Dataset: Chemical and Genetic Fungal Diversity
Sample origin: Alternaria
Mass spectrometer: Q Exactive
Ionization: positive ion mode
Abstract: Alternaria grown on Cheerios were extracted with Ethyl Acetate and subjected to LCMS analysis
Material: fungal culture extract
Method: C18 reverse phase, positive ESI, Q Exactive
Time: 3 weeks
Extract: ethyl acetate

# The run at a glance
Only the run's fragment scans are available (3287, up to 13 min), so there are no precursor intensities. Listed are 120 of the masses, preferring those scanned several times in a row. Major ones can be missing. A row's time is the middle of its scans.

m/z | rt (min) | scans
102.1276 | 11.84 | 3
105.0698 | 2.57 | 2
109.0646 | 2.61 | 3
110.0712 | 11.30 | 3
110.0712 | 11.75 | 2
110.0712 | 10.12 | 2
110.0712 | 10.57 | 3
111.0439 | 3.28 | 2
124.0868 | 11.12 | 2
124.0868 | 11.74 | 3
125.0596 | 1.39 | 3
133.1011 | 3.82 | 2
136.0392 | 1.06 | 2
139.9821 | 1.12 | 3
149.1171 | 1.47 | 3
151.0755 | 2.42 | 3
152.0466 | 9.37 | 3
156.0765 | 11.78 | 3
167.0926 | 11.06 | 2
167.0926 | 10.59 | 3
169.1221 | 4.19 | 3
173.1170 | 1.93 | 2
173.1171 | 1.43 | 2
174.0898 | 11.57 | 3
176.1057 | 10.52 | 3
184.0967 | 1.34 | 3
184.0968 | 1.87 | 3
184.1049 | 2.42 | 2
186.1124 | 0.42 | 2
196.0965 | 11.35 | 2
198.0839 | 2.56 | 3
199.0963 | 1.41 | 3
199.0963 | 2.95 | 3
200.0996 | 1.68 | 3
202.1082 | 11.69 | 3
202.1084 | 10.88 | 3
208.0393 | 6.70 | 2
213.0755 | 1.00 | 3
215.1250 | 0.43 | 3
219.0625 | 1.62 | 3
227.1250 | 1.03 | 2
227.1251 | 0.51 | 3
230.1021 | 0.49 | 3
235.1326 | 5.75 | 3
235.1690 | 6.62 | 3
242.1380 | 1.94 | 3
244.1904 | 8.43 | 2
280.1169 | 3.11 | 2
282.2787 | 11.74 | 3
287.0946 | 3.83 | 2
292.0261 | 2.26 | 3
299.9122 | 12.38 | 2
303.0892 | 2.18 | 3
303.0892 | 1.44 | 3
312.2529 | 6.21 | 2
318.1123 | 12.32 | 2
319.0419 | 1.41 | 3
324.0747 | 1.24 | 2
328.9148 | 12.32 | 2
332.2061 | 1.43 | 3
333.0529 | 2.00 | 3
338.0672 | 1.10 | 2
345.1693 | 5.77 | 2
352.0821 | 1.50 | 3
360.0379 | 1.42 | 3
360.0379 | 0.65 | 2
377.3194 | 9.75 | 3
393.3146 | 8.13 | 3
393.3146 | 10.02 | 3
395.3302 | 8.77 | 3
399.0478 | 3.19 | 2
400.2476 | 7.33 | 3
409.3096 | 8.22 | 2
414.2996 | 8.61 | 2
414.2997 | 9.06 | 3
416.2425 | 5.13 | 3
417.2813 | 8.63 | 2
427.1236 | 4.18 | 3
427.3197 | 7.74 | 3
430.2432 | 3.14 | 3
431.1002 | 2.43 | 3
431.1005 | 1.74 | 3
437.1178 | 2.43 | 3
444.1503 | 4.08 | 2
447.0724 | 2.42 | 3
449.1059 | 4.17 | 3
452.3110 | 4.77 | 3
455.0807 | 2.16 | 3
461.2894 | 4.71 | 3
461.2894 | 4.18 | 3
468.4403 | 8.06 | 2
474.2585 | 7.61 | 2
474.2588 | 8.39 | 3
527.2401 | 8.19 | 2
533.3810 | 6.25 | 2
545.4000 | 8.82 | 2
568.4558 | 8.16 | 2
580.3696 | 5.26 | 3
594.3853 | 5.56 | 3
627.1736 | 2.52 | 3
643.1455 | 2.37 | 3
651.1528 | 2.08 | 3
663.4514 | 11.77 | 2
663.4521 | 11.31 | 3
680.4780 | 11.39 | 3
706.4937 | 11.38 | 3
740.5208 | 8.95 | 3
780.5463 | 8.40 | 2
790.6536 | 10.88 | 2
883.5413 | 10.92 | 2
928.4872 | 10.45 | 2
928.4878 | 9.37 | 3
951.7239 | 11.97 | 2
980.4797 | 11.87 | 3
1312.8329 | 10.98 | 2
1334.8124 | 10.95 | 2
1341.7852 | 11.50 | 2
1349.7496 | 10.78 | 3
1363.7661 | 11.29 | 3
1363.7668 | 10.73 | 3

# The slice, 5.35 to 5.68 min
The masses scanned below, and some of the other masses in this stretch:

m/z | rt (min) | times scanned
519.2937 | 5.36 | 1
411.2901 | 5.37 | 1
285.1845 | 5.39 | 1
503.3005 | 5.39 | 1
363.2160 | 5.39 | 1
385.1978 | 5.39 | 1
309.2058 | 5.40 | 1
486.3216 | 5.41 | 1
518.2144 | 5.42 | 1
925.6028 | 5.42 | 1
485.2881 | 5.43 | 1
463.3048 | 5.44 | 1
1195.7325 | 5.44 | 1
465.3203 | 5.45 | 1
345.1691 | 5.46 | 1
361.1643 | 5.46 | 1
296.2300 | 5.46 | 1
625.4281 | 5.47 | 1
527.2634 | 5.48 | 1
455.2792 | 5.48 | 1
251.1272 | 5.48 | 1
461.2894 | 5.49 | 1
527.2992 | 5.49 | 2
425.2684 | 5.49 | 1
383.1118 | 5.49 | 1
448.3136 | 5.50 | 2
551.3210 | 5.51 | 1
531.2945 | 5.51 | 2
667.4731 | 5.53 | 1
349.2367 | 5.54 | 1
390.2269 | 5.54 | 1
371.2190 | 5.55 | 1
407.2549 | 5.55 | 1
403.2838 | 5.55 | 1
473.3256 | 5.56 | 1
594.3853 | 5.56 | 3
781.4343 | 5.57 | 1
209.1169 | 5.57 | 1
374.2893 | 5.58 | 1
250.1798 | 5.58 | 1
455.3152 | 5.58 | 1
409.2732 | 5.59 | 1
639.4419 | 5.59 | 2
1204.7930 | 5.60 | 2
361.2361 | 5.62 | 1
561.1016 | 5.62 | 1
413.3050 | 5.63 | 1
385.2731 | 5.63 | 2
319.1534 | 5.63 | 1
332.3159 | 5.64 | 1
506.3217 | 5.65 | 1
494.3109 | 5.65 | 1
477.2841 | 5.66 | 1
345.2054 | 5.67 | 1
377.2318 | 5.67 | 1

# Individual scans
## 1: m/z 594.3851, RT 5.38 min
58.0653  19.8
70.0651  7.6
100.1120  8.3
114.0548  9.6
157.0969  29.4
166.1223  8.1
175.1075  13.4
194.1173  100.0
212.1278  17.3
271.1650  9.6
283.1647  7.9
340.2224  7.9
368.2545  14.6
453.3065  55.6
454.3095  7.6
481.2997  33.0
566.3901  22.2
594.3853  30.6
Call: Peaks explained: 566.3901 C29H52N5O6+, 453.3065 C23H41N4O5+, 212.1278 C11H18NO3+, 194.1173 C11H16NO2+, 157.0969 C7H13N2O2+, 58.0653 C3H8N+. Ion C30H52N5O7+, likely [M+H]+ of C30H51N5O7; structure open. Estimated probability 1.00.
Possible structures for C30H51N5O7 [M+H]+ (probability):
- Destruxin B, CCC(C)C1N=C(O)C2CCCN2C(=O)C(CC(C)C)OC(=O)CCN=C(O)C(C)N(C)C(=O)C(C(C)C)N(C)C1=O: 0.11
- Bursaphelocide-B, CCC(C)C1N=C(O)C2CCCN2C(=O)C(C(C)CC)OC(=O)CCN=C(O)C(C)N(C)C(=O)C(C(C)C)N(C)C1=O: 0.04
- not listed: 0.85

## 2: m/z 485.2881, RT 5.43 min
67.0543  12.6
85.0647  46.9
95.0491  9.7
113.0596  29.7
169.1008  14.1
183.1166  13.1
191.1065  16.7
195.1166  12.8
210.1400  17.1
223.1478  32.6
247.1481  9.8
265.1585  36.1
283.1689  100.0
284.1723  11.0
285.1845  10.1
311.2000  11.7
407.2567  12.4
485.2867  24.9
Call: Peaks explained: 283.1689 C19H23O2+, 265.1585 C19H21O+, 223.1478 C17H19+, 191.1065 C12H15O2+, 113.0596 C6H9O2+, 85.0647 C5H9O+. Best ion formula, uncertain: C29H41O6+. Estimated probability 0.76.

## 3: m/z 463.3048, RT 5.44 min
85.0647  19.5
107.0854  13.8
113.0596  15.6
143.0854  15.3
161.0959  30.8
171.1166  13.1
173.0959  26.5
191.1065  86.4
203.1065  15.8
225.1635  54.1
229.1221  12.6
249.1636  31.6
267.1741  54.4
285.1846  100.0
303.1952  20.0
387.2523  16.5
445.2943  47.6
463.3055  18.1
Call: Fragments: 445.2943 C27H41O5+, 285.1846 C19H25O2+, 225.1635 C17H21+, 191.1065 C12H15O2+. The ion is C27H43O6+. Estimated probability 1.00. Likely class: Steroids and steroid derivatives.

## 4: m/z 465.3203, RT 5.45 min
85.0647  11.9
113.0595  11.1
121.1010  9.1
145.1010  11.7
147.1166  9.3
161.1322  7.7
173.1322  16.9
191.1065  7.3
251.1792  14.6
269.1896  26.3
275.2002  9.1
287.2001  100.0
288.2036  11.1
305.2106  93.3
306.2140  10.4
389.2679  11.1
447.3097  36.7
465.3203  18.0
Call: The ion is C27H45O6+. Estimated probability 1.00.

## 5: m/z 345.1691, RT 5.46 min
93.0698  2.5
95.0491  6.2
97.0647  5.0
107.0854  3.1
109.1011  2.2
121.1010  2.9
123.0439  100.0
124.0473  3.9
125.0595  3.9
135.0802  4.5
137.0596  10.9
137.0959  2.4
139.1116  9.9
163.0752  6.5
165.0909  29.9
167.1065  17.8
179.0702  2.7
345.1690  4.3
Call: The ion is C20H25O5+. Estimated probability 1.00.

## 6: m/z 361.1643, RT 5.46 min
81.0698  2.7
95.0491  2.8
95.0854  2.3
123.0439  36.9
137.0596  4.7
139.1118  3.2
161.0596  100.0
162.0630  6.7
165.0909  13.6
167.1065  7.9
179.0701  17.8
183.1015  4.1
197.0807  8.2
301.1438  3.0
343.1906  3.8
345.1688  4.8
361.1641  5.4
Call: Assigned product ions: 197.0807 C10H13O4+, 179.0701 C10H11O3+, 167.1065 C10H15O2+, 165.0909 C10H13O2+, 161.0596 C10H9O2+, 123.0439 C7H7O2+. The ion is C20H25O6+. Estimated probability 1.00.

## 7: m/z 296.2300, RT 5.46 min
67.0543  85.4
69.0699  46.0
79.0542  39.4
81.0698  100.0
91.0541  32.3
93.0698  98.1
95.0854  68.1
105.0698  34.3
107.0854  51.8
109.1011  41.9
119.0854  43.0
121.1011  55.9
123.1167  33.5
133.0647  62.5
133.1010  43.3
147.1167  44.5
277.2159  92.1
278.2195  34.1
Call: Best ion formula, uncertain: C18H31O3+. What was isolated is the M+1 isotope of that ion. Estimated probability 0.85.

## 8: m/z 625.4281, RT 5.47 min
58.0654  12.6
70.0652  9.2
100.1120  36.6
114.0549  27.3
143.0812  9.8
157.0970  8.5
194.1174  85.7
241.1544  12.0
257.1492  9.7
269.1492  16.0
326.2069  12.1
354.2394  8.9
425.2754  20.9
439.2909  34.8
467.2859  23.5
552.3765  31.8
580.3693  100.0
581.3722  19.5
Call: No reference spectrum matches. Formula candidates: C31H57N6O7+ 0.28. Precursor loses C2H7N to 580.3693. Small ions: 143.0812 C6H11N2O2+, 114.0549 C5H8NO2+, 100.1120 C6H14N+, 70.0652 C4H8N+, 58.0654 C3H8N+.

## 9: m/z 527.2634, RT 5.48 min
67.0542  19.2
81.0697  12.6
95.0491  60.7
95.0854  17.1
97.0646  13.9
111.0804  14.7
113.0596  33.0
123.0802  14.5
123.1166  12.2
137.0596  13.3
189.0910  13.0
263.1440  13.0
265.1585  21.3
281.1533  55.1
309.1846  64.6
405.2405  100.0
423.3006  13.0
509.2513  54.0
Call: The ion is C30H39O8+. Estimated probability 0.94.

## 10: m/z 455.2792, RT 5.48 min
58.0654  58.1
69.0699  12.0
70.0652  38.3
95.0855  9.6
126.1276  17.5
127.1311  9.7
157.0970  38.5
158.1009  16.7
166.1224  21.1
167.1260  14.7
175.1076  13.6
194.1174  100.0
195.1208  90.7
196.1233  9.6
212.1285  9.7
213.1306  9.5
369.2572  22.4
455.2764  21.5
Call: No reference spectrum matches. No confident formula. Small ions: 166.1224 C10H16NO+, 157.0970 C7H13N2O2+, 126.1276 C8H16N+, 70.0652 C4H8N+, 58.0654 C3H8N+. Possible markers: 70.0652 (proline immonium).

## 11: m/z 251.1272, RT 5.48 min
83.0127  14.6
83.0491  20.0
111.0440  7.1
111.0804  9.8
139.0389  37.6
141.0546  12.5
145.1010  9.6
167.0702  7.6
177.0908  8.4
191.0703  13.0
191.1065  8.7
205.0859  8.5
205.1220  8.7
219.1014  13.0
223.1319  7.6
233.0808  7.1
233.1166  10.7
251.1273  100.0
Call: Peaks explained: 219.1014 C13H15O3+, 191.0703 C11H11O3+, 141.0546 C7H9O3+, 139.0389 C7H7O3+, 83.0491 C5H7O+, 83.0127 C4H3O2+. Ion C14H19O4+, likely [M+H]+ of C14H18O4; structure open. Estimated probability 0.87. Likely class: Pyrans.
Possible structures (probability):
- CC=C(C)C1OC1(C)c1cc(OC)c(C)c(=O)o1 as [M+H]+ (in silico): 0.09
- COc1cc(C(C)(O)C=C(C)C(C)O)oc(=O)c1C as [M+H-H2O]+: 0.03
- not listed: 0.88

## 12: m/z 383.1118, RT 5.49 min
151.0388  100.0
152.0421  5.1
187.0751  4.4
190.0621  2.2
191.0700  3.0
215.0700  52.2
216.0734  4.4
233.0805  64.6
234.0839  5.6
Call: Fragments: 233.0805 C13H13O4+, 215.0700 C13H11O3+, 187.0751 C12H11O2+, 151.0388 C8H7O3+. Tentatively mitorubrin, CC=CC1=CC2=CC(=O)C(C)(OC(=O)c3c(C)cc(O)cc3O)C(=O)C2=CO1 (C21H18O7, [M+H]+). Estimated probability 0.56.
Possible structures (probability):
- mitorubrin, CC=CC1=CC2=CC(=O)C(C)(OC(=O)c3c(C)cc(O)cc3O)C(=O)C2=CO1 as [M+H]+: 0.56
- Purpurquinone C, CC=CC1=CC2=CC(=O)C(C)(OC(=O)c3c(C)cc(O)cc3O)C(=O)C2(O)CO1 as [M+H-H2O]+: 0.03
- Talaraculone F, Cc1cc(O)cc(O)c1C(=O)OC1C2=COC(C=CCO)=CC2=CC(=O)C1(C)O as [M+H-H2O]+: 0.03
- not listed: 0.38

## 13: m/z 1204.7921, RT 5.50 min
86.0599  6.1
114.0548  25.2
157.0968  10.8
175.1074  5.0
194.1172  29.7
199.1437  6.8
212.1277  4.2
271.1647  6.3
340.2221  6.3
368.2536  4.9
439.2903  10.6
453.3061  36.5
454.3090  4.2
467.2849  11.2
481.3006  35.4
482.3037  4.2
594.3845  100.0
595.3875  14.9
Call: Appears at about the same time as scan 1, and the two masses fit one molecule, C30H51N5O7, as [M+H]+ there and [2M+NH4]+ here. The ion is then C60H106N11O14+.

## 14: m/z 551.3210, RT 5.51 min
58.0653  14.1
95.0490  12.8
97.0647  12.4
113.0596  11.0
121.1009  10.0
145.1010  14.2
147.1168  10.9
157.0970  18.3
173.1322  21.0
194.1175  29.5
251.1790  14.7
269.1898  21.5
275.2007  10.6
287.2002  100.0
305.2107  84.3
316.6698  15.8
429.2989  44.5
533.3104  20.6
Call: Best ion formula, uncertain: C30H47O9+. Estimated probability 0.58.

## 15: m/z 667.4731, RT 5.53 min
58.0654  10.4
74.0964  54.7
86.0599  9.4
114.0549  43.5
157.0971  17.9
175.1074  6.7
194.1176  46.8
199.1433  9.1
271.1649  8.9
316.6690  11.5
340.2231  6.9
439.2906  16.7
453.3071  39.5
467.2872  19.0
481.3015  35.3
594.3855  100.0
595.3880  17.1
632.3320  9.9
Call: Fragments: 594.3855 C30H52N5O7+, 74.0964 C4H12N+. Best ion formula, uncertain: C34H63N6O7+. Estimated probability 0.51.

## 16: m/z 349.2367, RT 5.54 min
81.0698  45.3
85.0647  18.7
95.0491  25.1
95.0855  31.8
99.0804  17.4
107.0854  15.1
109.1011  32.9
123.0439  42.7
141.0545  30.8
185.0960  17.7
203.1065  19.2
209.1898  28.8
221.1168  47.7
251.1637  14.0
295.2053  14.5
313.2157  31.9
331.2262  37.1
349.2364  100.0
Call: Ion C21H33O4+, likely [M+H]+ of C21H32O4; structure open. Estimated probability 0.81. Likely class: Prenol lipids.

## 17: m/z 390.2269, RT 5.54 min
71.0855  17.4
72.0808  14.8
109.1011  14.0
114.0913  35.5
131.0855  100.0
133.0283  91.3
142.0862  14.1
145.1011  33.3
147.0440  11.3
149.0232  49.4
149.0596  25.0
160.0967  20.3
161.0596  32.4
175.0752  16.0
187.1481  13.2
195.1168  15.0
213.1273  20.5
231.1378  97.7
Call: Peaks explained: 231.1378 C15H19O2+, 149.0232 C8H5O3+, 145.1011 C11H13+, 133.0283 C8H5O2+, 131.0855 C10H11+, 114.0913 C6H12NO+. The ion is C22H32NO5+. Estimated probability 1.00.

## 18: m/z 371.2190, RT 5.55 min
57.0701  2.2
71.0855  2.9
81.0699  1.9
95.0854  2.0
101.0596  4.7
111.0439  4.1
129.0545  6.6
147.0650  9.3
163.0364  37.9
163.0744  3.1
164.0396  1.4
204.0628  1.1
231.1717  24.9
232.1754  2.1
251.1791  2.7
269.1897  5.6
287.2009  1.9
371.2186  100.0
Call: Elutes with scan 16, and together they fit one molecule, C21H32O4, as [M+H]+ there and [M+Na]+ here. That would make the ion C21H32NaO4+.

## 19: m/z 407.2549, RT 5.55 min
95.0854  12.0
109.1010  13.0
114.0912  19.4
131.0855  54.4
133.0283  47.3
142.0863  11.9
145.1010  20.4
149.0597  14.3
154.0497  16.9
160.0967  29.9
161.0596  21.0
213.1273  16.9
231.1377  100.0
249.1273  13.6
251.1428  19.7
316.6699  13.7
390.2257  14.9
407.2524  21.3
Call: Tentatively Purpuride D, CC(=O)NC(C(=O)OC1CCC(C)(C)C2C=CC3=C(COC3=O)C12C)C(C)C (C22H31NO5, [M+NH4]+). Estimated probability 0.65.
Possible structures for C22H31NO5 [M+NH4]+ (probability):
- Purpuride D, CC(=O)NC(C(=O)OC1CCC(C)(C)C2C=CC3=C(COC3=O)C12C)C(C)C: 0.65
- not listed: 0.35

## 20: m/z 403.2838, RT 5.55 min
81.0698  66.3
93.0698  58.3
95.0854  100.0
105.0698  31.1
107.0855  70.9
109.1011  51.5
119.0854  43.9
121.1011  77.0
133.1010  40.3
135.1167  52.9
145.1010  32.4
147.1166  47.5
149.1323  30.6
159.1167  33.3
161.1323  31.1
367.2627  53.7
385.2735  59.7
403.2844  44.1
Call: Assigned product ions: 385.2735 C25H37O3+, 121.1011 C9H13+, 107.0855 C8H11+, 95.0854 C7H11+, 93.0698 C7H9+, 81.0698 C6H9+. Tentatively terpestacin, CC1=CCC2(C)C(=O)C(O)=C(C(C)CO)C2CC=C(C)C(O)CCC(C)=CCC1 (C25H38O4, [M+H]+). Estimated probability 0.51.
Possible structures for C25H38O4 [M+H]+ (probability):
- terpestacin, CC1=CCC2(C)C(=O)C(O)=C(C(C)CO)C2CC=C(C)C(O)CCC(C)=CCC1: 0.51
- not listed: 0.49

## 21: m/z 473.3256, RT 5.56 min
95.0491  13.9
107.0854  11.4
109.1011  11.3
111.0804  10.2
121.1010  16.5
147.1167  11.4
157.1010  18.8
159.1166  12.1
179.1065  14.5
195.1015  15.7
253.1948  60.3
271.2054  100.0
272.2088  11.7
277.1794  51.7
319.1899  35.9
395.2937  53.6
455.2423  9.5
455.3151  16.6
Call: The ion is C29H45O5+. Estimated probability 1.00.

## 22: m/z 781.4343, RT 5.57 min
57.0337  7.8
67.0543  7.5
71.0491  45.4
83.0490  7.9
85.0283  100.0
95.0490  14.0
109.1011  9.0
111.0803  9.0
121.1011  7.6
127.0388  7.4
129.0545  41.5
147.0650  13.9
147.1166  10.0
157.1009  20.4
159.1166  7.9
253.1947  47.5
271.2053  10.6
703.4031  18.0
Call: Peaks explained: 703.4031 C39H59O11+, 253.1947 C19H25+, 157.1009 C12H13+, 129.0545 C6H9O3+, 85.0283 C4H5O2+, 71.0491 C4H7O+. Ion C41H65O14+, likely [M+H]+ of C41H64O14; structure open. Estimated probability 0.78. Likely class: Steroids and steroid derivatives.

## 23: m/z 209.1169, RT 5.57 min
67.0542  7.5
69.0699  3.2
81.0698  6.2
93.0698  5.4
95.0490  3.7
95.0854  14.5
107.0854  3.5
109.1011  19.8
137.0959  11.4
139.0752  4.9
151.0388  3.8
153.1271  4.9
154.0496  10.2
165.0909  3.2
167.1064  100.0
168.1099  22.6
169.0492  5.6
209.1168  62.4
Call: Fragments: 167.1064 C10H15O2+, 137.0959 C9H13O+, 109.1011 C8H13+, 95.0854 C7H11+. The ion is C12H17O3+. Estimated probability 1.00.

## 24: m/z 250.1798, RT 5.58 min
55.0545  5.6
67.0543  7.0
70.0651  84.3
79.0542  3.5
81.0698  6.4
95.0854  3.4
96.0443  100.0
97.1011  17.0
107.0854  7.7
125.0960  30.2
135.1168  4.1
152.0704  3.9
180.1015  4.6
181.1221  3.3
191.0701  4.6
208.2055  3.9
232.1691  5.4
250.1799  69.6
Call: Tentatively 1-(2,3-dihydro-1H-pyrrol-1-yl)-2-methyldec-8-ene-1,3-dione, CC=CCCCCC(=O)C(C)C(=O)N1C=CCC1 (C15H23NO2, [M+H]+). Estimated probability 0.51. Likely class: Organooxygen compounds.
Possible structures for C15H23NO2 [M+H]+ (probability):
- 1-(2,3-dihydro-1H-pyrrol-1-yl)-2-methyldec-8-ene-1,3-dione, CC=CCCCCC(=O)C(C)C(=O)N1C=CCC1: 0.51
- not listed: 0.49

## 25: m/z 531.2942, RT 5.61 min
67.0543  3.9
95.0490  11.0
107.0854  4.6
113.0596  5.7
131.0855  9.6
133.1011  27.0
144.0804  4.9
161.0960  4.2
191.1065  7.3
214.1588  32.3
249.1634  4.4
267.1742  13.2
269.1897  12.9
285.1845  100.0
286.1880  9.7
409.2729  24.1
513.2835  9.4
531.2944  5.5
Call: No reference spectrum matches. No confident formula. Small ions: 133.1011 C10H13+, 131.0855 C10H11+, 113.0596 C6H9O2+, 95.0490 C6H7O+.

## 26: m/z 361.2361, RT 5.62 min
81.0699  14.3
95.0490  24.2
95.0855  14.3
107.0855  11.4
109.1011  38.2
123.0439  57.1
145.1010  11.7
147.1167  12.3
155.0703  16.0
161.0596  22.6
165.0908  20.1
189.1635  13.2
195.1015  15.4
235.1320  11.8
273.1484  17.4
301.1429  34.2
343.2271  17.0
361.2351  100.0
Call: Ion C22H33O4+, likely [M+H]+ of C22H32O4; structure open. Estimated probability 0.77. Likely class: Prenol lipids.

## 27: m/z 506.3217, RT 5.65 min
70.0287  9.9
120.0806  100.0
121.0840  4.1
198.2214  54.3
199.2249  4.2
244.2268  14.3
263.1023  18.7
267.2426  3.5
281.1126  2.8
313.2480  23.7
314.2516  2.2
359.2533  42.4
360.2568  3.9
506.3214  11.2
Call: Assigned product ions: 359.2533 C18H35N2O5+, 313.2480 C17H33N2O3+, 263.1023 C13H15N2O4+, 244.2268 C14H30NO2+, 198.2214 C13H28N+, 120.0806 C8H10N+. Ion C27H44N3O6+, likely [M+H]+ of C27H43N3O6; structure open. Estimated probability 0.99. Likely class: Carboxylic acids and derivatives.

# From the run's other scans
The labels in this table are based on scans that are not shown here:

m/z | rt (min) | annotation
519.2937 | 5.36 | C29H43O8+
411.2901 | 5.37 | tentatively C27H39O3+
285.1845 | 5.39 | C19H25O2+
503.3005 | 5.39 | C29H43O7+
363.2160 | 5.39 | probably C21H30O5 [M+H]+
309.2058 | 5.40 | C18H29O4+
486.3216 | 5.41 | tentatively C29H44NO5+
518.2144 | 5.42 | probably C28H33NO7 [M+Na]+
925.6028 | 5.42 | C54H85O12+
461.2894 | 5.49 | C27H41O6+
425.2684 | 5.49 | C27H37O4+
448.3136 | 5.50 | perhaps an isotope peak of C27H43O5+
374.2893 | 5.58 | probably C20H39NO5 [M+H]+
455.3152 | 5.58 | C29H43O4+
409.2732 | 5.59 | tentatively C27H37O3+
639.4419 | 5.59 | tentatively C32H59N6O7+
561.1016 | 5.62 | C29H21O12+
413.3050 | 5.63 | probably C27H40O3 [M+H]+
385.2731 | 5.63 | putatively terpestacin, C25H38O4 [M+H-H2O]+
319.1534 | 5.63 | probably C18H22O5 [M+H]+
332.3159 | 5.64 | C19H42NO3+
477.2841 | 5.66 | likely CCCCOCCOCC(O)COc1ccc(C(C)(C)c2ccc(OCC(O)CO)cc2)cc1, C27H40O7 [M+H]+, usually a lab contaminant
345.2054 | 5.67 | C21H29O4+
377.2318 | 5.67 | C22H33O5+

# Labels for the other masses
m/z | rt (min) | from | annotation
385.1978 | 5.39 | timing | probably [M+Na]+ of the molecule that gives 363.2160 (C21H30O5)
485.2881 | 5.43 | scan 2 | tentatively C29H41O6+
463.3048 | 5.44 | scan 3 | C27H43O6+
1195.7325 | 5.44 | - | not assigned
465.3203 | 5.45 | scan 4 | C27H45O6+
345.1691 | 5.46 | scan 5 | C20H25O5+
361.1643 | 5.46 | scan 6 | C20H25O6+
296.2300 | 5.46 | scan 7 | perhaps an isotope peak of C18H31O3+
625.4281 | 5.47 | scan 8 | not assigned
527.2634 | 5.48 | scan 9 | C30H39O8+
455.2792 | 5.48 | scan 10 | not assigned
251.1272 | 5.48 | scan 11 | probably C14H18O4 [M+H]+
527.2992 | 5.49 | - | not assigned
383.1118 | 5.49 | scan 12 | tentatively mitorubrin, C21H18O7 [M+H]+
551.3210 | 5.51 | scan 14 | tentatively C30H47O9+
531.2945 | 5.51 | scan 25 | not assigned
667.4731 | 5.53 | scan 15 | tentatively C34H63N6O7+
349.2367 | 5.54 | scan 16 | probably C21H32O4 [M+H]+
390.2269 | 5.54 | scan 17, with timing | probably [M+H]+ of the molecule that gives 407.2549 (tentatively Purpuride D)
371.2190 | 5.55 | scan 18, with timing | probably [M+Na]+ of the molecule that gives 349.2367 (C21H32O4)
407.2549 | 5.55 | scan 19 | tentatively Purpuride D, C22H31NO5 [M+NH4]+
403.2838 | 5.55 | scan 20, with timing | probably [M+H]+ of the molecule that gives 385.2731 (putatively terpestacin)
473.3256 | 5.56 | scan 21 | C29H45O5+
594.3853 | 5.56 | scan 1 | probably C30H51N5O7 [M+H]+
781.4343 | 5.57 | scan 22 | probably C41H64O14 [M+H]+
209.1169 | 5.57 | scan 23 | C12H17O3+
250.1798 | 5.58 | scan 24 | tentatively 1-(2,3-dihydro-1H-pyrrol-1-yl)-2-methyldec-8-ene-1,3-dione, C15H23NO2 [M+H]+
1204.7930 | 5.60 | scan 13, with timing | probably [2M+NH4]+ of the molecule that gives 594.3853 (C30H51N5O7)
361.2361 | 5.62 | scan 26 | probably C22H32O4 [M+H]+
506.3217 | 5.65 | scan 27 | probably C27H43N3O6 [M+H]+
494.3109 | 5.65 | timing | probably [M+NH4]+ of the molecule that gives 477.2841 (C27H40O7), usually a lab contaminant

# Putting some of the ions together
- At 5.39 min, 2 masses probably come from one molecule, C21H30O5: 363.2160 [M+H]+ and 385.1978 [M+Na]+.
- At 5.54 min, 2 masses probably come from one molecule, C21H32O4: 349.2367 [M+H]+ and 371.2190 [M+Na]+.
- At 5.55 min, 2 masses probably come from one molecule, tentatively Purpuride D (C22H31NO5): 407.2549 [M+NH4]+ and 390.2269 [M+H]+.
- At 5.56 min, 2 masses probably come from one molecule, C30H51N5O7: 594.3853 [M+H]+ and 1204.7930 [2M+NH4]+.
- At 5.63 min, 2 masses probably come from one molecule, putatively terpestacin (C25H38O4): 385.2731 [M+H-H2O]+ and 403.2838 [M+H]+.
- At 5.66 min, 2 masses probably come from one molecule, likely CCCCOCCOCC(O)COc1ccc(C(C)(C)c2ccc(OCC(O)CO)cc2)cc1 (C27H40O7), usually a lab contaminant: 477.2841 [M+H]+ and 494.3109 [M+NH4]+.